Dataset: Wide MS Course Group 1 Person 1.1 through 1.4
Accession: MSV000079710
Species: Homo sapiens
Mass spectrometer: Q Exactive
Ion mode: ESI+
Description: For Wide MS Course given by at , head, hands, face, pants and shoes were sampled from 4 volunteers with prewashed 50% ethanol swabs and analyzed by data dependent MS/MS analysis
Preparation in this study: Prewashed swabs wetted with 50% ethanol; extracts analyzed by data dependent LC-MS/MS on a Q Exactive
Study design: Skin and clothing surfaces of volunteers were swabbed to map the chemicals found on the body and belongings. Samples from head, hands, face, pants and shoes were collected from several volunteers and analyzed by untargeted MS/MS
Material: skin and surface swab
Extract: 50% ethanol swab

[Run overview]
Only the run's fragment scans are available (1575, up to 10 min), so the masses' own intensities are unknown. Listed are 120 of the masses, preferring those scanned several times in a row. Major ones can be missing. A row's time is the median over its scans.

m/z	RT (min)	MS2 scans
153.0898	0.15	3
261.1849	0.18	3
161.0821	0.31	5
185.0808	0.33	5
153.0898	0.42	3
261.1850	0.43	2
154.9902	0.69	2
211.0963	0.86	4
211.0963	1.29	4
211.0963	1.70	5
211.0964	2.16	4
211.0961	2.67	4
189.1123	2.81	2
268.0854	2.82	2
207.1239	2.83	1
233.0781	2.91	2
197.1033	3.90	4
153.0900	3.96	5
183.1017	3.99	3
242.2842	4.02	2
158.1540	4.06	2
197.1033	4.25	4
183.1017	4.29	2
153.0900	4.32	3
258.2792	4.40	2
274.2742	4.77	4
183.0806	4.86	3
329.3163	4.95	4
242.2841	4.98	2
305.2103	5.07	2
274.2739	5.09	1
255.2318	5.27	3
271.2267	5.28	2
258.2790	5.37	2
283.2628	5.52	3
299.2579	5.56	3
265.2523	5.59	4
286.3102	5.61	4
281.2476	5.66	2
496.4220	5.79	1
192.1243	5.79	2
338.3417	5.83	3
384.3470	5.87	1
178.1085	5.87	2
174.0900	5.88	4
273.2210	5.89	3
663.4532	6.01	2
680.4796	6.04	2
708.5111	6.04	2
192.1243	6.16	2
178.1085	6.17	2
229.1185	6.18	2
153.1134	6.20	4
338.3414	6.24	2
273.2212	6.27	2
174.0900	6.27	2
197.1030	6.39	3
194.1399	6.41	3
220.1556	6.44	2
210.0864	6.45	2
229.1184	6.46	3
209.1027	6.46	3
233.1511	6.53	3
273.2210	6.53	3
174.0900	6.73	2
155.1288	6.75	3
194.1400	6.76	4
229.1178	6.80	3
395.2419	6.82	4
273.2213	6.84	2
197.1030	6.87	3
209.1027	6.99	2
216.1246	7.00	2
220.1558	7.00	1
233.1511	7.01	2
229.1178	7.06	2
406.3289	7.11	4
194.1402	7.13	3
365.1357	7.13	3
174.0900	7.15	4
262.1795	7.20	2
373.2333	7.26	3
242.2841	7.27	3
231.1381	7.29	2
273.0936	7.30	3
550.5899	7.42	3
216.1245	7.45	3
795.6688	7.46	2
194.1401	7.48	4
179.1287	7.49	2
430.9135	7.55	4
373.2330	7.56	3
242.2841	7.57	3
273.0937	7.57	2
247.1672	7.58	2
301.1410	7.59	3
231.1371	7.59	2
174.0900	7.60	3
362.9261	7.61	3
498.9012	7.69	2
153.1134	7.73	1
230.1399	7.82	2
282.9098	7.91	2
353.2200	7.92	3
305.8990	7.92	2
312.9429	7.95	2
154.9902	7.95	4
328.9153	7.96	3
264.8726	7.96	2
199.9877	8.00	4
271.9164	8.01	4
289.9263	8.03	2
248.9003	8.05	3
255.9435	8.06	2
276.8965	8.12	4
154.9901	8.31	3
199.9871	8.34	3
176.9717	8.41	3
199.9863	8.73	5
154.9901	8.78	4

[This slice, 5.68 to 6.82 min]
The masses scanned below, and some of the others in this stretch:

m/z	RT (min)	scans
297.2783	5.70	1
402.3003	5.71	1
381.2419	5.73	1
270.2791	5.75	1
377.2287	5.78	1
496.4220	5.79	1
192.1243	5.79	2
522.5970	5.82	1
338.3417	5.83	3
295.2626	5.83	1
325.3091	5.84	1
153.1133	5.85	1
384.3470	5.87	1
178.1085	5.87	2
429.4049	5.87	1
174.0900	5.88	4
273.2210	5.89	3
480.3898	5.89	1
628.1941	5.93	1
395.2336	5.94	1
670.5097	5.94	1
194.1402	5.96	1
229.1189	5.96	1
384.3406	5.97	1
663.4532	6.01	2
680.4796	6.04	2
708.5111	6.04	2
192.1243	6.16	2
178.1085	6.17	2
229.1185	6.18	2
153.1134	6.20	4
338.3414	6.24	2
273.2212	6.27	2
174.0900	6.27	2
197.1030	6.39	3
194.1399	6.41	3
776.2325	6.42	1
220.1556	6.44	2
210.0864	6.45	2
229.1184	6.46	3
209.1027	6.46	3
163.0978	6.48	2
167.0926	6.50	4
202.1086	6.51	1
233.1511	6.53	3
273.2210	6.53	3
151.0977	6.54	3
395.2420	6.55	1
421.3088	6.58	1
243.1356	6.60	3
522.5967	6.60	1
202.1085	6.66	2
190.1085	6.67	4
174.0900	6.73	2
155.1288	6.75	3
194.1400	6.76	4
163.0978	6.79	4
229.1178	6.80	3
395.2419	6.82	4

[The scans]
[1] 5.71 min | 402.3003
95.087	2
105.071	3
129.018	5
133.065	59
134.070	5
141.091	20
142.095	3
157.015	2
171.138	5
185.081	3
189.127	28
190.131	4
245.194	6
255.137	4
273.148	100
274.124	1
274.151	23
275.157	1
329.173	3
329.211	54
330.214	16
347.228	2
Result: Candidate ion formulas, none certain: C25H40NO3+, score 0.87. If right, neutral C25H39NO3, [M+H]+. Assuming C25H40NO3+: assigned ions: 329.211 C21H29O3+, 273.148 C17H21O3+, 189.127 C13H17O+, 171.138 C10H19O2+, 141.091 C8H13O2+, 133.065 C9H9O+.

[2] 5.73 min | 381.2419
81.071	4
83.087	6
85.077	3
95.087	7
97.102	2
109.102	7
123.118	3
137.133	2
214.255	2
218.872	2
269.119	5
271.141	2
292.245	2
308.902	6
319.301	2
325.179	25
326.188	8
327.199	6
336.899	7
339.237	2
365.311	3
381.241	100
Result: Neutral losses: C4H8 to 325.179. Fragments with one fitting formula: 137.133 C10H17+.

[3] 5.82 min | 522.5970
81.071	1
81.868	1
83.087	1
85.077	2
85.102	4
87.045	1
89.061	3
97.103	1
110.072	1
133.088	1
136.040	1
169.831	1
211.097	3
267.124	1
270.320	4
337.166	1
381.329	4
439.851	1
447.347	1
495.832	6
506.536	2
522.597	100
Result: Tentative composition C36H76N+.

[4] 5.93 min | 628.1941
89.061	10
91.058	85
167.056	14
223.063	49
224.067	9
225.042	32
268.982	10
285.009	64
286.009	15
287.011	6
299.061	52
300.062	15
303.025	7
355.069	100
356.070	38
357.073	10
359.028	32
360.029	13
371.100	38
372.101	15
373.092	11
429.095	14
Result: Likely siloxane background ion.

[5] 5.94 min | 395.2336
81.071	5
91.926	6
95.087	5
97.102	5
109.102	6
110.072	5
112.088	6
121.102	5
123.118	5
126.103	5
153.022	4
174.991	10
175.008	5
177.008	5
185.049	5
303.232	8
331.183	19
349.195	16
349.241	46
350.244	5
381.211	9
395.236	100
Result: Fragments with one fitting formula: 121.102 C9H13+.

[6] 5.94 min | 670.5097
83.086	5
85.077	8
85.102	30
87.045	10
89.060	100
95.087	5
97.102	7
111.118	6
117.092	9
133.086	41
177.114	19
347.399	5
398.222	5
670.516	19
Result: Tentative composition C34H72NO11+.
Chance of each structure: CCCCCCCCCCCCCCCC(=O)OCCOCCOCCOCCOCCOCCOCCOCCOCCO as [M+NH4]+, p=0.10; CCCCCCCCCCCCCOCCOCCOCCOCCOCCOCCOCCOCCOCCC(=O)OCC as [M+NH4]+, p=0.10; CCCCCCCCCCCCCCCOCCOCCOCCOCCOCCOCCOCCOCCOCCC(=O)O as [M+NH4]+, p=0.06; CCCCCCCCCCCCOCCOCCOCCOCCOCCOCCOCCOCCOCCOCCOCCN as [M+H]+, p=0.06; not listed, p=0.68
Assigned peaks: 670.516 precursor; 177.114 C11H15NO+•; 133.086 C6H13O3+; 117.092 C6H13O2+; 111.118 C8H15+; 97.102 C7H13+; 95.087 C7H11+; 89.060 C4H9O2+; 87.045 C4H7O2+; 83.086 C6H11+

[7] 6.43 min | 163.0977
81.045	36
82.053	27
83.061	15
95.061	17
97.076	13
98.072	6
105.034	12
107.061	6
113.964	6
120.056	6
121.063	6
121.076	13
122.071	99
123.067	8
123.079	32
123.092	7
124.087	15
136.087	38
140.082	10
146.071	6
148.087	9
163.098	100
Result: The ion is C8H11N4+.
Assigned peaks: 163.098 precursor; 146.071 C8H8N3+; 136.087 C7H10N3+; 124.087 C6H10N3+; 123.092 C7H11N2+; 123.079 C6H9N3+•; 123.067 C5H7N4+; 122.071 C6H8N3+; 121.076 C7H9N2+; 120.056 C6H6N3+; 107.061 C6H7N2+; 98.072 C4H8N3+; 97.076 C5H9N2+; 95.061 C5H7N2+; 83.061 C4H7N2+; 81.045 C4H5N2+

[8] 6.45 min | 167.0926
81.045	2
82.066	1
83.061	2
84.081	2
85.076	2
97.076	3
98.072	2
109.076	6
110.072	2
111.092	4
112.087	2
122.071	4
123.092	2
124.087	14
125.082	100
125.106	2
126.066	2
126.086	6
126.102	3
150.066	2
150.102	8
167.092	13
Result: Ion C7H11N4O+, likely [M+H]+ of C7H10N4O; structure open.
Chance of each structure for C7H10N4O [M+H]+: CC(=O)Nc1nc(C)nc(C)n1 (in silico), p=0.06; CC(=O)Nc1nnc(C)c(C)n1 (in silico), p=0.05; N-[6-(methylamino)pyrimidin-4-yl]acetamide, CNc1cc(NC(C)=O)ncn1, p=0.04; not listed, p=0.85
Assigned peaks: 167.092 precursor; 125.082 C5H9N4+; 124.087 C6H10N3+; 122.071 C6H8N3+; 111.092 C6H11N2+; 109.076 C6H9N2+

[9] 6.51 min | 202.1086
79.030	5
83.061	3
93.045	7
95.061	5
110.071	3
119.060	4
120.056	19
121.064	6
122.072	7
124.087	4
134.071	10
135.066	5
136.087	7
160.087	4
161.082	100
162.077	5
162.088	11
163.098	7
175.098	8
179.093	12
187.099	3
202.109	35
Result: The ion is C10H12N5+.
Assigned peaks: 202.109 precursor; 175.098 C9H11N4+; 163.098 C8H11N4+; 162.077 C7H8N5+; 161.082 C8H9N4+; 136.087 C7H10N3+; 135.066 C6H7N4+; 134.071 C7H8N3+; 122.072 C6H8N3+; 120.056 C6H6N3+; 95.061 C5H7N2+; 93.045 C5H5N2+; 79.030 C4H3N2+

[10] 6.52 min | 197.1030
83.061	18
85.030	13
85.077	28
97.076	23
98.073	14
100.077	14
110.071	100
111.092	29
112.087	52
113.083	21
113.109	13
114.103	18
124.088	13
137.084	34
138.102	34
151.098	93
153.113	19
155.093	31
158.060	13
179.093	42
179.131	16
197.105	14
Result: Ion C8H13N4O2+, likely [M+H]+ of C8H12N4O2; structure open.
Chance of each structure for C8H12N4O2 [M+H]+: 2-acetamido-3-(1H-imidazol-5-yl)propanamide, CC(=O)NC(Cc1cnc[nH]1)C(N)=O, p=0.09; N-acetyl-2-amino-3-(1H-imidazol-5-yl)propanamide, CC(=O)NC(=O)C(N)Cc1cnc[nH]1, p=0.06; CC(=N)NC(Cc1cnc[nH]1)C(=O)O (in silico), p=0.03; not listed, p=0.82
Assigned peaks: 197.105 precursor; 179.093 C8H11N4O+; 155.093 C6H11N4O+; 153.113 C7H13N4+; 151.098 C7H11N4+; 138.102 C7H12N3+; 114.103 C5H12N3+; 113.083 C4H9N4+; 112.087 C5H10N3+; 111.092 C6H11N2+; 110.071 C5H8N3+; 97.076 C5H9N2+; 85.077 C4H9N2+; 83.061 C4H7N2+

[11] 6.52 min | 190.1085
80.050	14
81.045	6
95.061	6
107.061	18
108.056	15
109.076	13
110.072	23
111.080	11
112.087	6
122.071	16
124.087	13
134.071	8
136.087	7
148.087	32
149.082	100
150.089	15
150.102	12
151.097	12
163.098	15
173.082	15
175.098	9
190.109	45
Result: The ion is C9H12N5+.
Assigned peaks: 190.109 precursor; 173.082 C9H9N4+; 163.098 C8H11N4+; 151.097 C7H11N4+; 150.102 C8H12N3+; 149.082 C7H9N4+; 148.087 C8H10N3+; 136.087 C7H10N3+; 134.071 C7H8N3+; 124.087 C6H10N3+; 122.071 C6H8N3+; 112.087 C5H10N3+; 110.072 C5H8N3+; 109.076 C6H9N2+; 108.056 C5H6N3+; 107.061 C6H7N2+; 95.061 C5H7N2+; 81.045 C4H5N2+; 80.050 C5H6N+

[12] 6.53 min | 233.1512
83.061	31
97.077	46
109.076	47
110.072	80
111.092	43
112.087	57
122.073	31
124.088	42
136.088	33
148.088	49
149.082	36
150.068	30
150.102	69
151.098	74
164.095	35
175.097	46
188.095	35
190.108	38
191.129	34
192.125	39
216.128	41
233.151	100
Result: The ion is C11H17N6+. This ion alone may not settle the call.
Assigned peaks: 233.151 precursor; 192.125 C9H14N5+; 191.129 C10H15N4+; 190.108 C9H12N5+; 175.097 C9H11N4+; 151.098 C7H11N4+; 150.102 C8H12N3+; 149.082 C7H9N4+; 112.087 C5H10N3+; 111.092 C6H11N2+; 110.072 C5H8N3+; 109.076 C6H9N2+; 97.077 C5H9N2+; 83.061 C4H7N2+

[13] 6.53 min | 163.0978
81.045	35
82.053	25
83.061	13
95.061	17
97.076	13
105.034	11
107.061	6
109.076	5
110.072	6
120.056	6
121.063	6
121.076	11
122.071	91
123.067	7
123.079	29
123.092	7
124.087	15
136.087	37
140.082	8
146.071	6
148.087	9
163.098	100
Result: The ion is C8H11N4+.
Assigned peaks: 163.098 precursor; 146.071 C8H8N3+; 136.087 C7H10N3+; 124.087 C6H10N3+; 123.092 C7H11N2+; 123.079 C6H9N3+•; 123.067 C5H7N4+; 122.071 C6H8N3+; 121.076 C7H9N2+; 120.056 C6H6N3+; 110.072 C5H8N3+; 109.076 C6H9N2+; 107.061 C6H7N2+; 97.076 C5H9N2+; 95.061 C5H7N2+; 83.061 C4H7N2+; 81.045 C4H5N2+

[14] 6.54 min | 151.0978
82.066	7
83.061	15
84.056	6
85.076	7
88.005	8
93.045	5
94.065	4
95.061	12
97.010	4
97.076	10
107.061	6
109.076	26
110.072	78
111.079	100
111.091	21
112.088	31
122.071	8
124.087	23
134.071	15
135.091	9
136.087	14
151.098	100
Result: The ion is C7H11N4+.
Assigned peaks: 151.098 precursor; 134.071 C7H8N3+; 124.087 C6H10N3+; 122.071 C6H8N3+; 112.088 C5H10N3+; 111.091 C6H11N2+; 110.072 C5H8N3+; 109.076 C6H9N2+; 107.061 C6H7N2+; 97.076 C5H9N2+; 95.061 C5H7N2+; 94.065 C6H8N+; 93.045 C5H5N2+; 85.076 C4H9N2+; 84.056 C3H6N3+; 83.061 C4H7N2+; 82.066 C5H8N+

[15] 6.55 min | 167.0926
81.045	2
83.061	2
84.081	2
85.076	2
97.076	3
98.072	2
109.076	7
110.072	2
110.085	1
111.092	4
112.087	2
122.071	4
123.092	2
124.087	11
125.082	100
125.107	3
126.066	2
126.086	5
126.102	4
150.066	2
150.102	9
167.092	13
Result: Ion C7H11N4O+, likely [M+H]+ of C7H10N4O; structure open.
Chance of each structure for C7H10N4O [M+H]+: CC(=O)Nc1nc(C)nc(C)n1 (in silico), p=0.06; CC(=O)Nc1nnc(C)c(C)n1 (in silico), p=0.05; N-[6-(methylamino)pyrimidin-4-yl]acetamide, CNc1cc(NC(C)=O)ncn1, p=0.04; not listed, p=0.85
Assigned peaks: 167.092 precursor; 125.082 C5H9N4+; 124.087 C6H10N3+; 122.071 C6H8N3+; 111.092 C6H11N2+; 109.076 C6H9N2+

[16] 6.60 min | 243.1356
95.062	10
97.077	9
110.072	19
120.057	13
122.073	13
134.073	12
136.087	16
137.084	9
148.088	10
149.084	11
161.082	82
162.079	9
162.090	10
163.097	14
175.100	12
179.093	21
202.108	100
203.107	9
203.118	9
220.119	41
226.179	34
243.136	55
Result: The ion is C12H15N6+. This ion alone may not settle the call.
Assigned peaks: 243.136 precursor; 202.108 C10H12N5+; 163.097 C8H11N4+; 162.090 C8H10N4+•; 161.082 C8H9N4+; 136.087 C7H10N3+; 110.072 C5H8N3+

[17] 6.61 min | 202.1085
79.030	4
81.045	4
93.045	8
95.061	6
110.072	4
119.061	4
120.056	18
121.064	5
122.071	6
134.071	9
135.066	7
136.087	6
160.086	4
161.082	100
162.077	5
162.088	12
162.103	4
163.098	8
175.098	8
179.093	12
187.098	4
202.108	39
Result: The ion is C10H12N5+.
Assigned peaks: 202.108 precursor; 175.098 C9H11N4+; 163.098 C8H11N4+; 162.077 C7H8N5+; 161.082 C8H9N4+; 160.086 C9H10N3+; 136.087 C7H10N3+; 135.066 C6H7N4+; 134.071 C7H8N3+; 122.071 C6H8N3+; 120.056 C6H6N3+; 95.061 C5H7N2+; 93.045 C5H5N2+

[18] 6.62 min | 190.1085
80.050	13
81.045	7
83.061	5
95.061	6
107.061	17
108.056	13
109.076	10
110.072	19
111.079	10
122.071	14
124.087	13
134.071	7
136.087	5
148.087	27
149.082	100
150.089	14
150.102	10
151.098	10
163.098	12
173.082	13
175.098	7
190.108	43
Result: The ion is C9H12N5+.
Assigned peaks: 190.108 precursor; 173.082 C9H9N4+; 163.098 C8H11N4+; 151.098 C7H11N4+; 150.102 C8H12N3+; 149.082 C7H9N4+; 148.087 C8H10N3+; 136.087 C7H10N3+; 134.071 C7H8N3+; 124.087 C6H10N3+; 122.071 C6H8N3+; 110.072 C5H8N3+; 109.076 C6H9N2+; 108.056 C5H6N3+; 107.061 C6H7N2+; 95.061 C5H7N2+; 83.061 C4H7N2+; 81.045 C4H5N2+; 80.050 C5H6N+

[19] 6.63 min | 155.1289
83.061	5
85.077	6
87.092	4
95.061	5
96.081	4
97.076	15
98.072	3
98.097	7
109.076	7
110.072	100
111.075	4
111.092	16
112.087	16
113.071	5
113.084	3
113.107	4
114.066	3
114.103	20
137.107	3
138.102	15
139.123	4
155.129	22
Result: Ion C7H15N4+, likely [M+H]+ of C7H14N4; structure open.
Assigned peaks: 155.129 precursor; 138.102 C7H12N3+; 114.103 C5H12N3+; 113.107 C6H13N2+; 112.087 C5H10N3+; 111.092 C6H11N2+; 110.072 C5H8N3+; 109.076 C6H9N2+; 98.097 C6H12N+; 97.076 C5H9N2+; 95.061 C5H7N2+; 85.077 C4H9N2+; 83.061 C4H7N2+

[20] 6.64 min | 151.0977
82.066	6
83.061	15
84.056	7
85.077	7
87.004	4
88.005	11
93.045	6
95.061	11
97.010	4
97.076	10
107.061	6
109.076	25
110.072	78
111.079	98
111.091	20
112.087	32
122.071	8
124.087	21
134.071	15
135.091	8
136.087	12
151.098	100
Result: The ion is C7H11N4+.
Assigned peaks: 151.098 precursor; 134.071 C7H8N3+; 124.087 C6H10N3+; 122.071 C6H8N3+; 112.087 C5H10N3+; 111.091 C6H11N2+; 110.072 C5H8N3+; 109.076 C6H9N2+; 107.061 C6H7N2+; 97.076 C5H9N2+; 95.061 C5H7N2+; 93.045 C5H5N2+; 85.077 C4H9N2+; 84.056 C3H6N3+; 83.061 C4H7N2+; 82.066 C5H8N+

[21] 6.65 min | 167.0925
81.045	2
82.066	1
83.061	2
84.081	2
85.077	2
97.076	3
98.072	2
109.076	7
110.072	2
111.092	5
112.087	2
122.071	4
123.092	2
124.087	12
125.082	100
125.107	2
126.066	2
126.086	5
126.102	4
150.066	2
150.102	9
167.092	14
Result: Ion C7H11N4O+, likely [M+H]+ of C7H10N4O; structure open. Likely class: Organonitrogen compounds.
Chance of each structure for C7H10N4O [M+H]+: CC(=O)Nc1nc(C)nc(C)n1 (in silico), p=0.06; CC(=O)Nc1nnc(C)c(C)n1 (in silico), p=0.05; N-[6-(methylamino)pyrimidin-4-yl]acetamide, CNc1cc(NC(C)=O)ncn1, p=0.04; not listed, p=0.85
Assigned peaks: 167.092 precursor; 125.082 C5H9N4+; 124.087 C6H10N3+; 122.071 C6H8N3+; 111.092 C6H11N2+; 109.076 C6H9N2+

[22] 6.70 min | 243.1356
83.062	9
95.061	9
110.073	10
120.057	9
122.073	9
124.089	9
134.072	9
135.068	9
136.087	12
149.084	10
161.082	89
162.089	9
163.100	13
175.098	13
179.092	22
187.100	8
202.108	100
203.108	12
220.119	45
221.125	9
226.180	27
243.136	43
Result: The ion is C12H15N6+. This ion alone may not settle the call.
Assigned peaks: 243.136 precursor; 202.108 C10H12N5+; 175.098 C9H11N4+; 161.082 C8H9N4+; 136.087 C7H10N3+; 120.057 C6H6N3+

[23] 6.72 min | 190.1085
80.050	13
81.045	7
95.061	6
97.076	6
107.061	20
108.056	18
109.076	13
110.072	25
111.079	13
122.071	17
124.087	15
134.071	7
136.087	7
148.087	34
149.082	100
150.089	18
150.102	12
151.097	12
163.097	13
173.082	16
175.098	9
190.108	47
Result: The ion is C9H12N5+.
Assigned peaks: 190.108 precursor; 173.082 C9H9N4+; 163.097 C8H11N4+; 151.097 C7H11N4+; 150.102 C8H12N3+; 149.082 C7H9N4+; 148.087 C8H10N3+; 136.087 C7H10N3+; 134.071 C7H8N3+; 124.087 C6H10N3+; 122.071 C6H8N3+; 110.072 C5H8N3+; 109.076 C6H9N2+; 108.056 C5H6N3+; 107.061 C6H7N2+; 97.076 C5H9N2+; 95.061 C5H7N2+; 81.045 C4H5N2+; 80.050 C5H6N+

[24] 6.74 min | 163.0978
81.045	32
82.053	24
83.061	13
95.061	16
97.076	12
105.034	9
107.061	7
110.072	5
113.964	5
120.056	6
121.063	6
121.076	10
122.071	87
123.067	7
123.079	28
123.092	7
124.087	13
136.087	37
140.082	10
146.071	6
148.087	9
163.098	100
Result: The ion is C8H11N4+.
Assigned peaks: 163.098 precursor; 146.071 C8H8N3+; 136.087 C7H10N3+; 124.087 C6H10N3+; 123.092 C7H11N2+; 123.079 C6H9N3+•; 123.067 C5H7N4+; 122.071 C6H8N3+; 121.076 C7H9N2+; 120.056 C6H6N3+; 110.072 C5H8N3+; 107.061 C6H7N2+; 97.076 C5H9N2+; 95.061 C5H7N2+; 83.061 C4H7N2+; 81.045 C4H5N2+

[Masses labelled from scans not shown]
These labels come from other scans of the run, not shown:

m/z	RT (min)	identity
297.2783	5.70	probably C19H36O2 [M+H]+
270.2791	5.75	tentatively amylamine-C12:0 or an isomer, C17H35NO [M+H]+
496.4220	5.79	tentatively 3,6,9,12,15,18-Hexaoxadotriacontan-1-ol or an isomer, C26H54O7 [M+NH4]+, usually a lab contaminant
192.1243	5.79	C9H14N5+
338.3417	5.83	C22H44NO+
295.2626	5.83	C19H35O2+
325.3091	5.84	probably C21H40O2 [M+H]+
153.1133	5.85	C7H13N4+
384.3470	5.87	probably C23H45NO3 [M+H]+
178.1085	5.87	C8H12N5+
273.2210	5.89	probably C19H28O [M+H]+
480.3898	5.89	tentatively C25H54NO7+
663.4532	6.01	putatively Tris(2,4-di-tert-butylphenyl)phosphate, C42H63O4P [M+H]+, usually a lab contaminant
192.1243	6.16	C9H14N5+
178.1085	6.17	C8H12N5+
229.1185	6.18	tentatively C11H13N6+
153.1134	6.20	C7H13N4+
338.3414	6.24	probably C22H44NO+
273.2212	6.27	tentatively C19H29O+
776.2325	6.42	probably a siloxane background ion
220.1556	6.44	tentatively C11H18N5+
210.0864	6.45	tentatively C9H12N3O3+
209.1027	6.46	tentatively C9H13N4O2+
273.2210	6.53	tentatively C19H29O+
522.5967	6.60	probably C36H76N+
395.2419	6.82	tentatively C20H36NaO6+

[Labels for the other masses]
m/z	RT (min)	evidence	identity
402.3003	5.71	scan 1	not assigned
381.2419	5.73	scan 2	not assigned
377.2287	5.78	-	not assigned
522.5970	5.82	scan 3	tentatively C36H76N+
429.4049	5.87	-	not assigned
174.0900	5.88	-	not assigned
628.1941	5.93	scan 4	probably a siloxane background ion
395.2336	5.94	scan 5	not assigned
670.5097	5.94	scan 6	tentatively C34H72NO11+
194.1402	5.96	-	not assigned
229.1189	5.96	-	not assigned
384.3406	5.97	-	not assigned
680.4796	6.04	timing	probably [M+NH4]+ of the molecule that gives 663.4532 (putatively Tris(2,4-di-tert-butylphenyl)phosphate), usually a lab contaminant
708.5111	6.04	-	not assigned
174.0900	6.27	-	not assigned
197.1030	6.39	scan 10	probably C8H12N4O2 [M+H]+
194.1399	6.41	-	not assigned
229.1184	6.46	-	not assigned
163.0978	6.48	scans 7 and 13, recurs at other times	C8H11N4+ (perhaps background, or a peak's tail)
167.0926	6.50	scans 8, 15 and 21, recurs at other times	probably C7H10N4O [M+H]+ (perhaps background, or a peak's tail)
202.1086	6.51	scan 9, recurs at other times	C10H12N5+ (perhaps background, or a peak's tail)
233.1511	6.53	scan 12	probably C11H17N6+
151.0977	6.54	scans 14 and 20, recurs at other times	C7H11N4+ (perhaps background, or a peak's tail)
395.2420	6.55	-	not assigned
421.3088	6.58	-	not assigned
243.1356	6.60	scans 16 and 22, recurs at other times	probably C12H15N6+ (perhaps background, or a peak's tail)
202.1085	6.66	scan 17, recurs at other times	C10H12N5+ (perhaps background, or a peak's tail)
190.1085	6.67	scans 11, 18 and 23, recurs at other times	C9H12N5+ (perhaps background, or a peak's tail)
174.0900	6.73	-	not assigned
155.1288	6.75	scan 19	probably C7H14N4 [M+H]+
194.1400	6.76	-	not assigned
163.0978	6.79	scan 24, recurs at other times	C8H11N4+ (perhaps background, or a peak's tail)
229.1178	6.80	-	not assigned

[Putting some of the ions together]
- At 6.01 min, 2 masses probably come from one molecule, putatively Tris(2,4-di-tert-butylphenyl)phosphate (C42H63O4P), usually a lab contaminant: 663.4532 [M+H]+ and 680.4796 [M+NH4]+.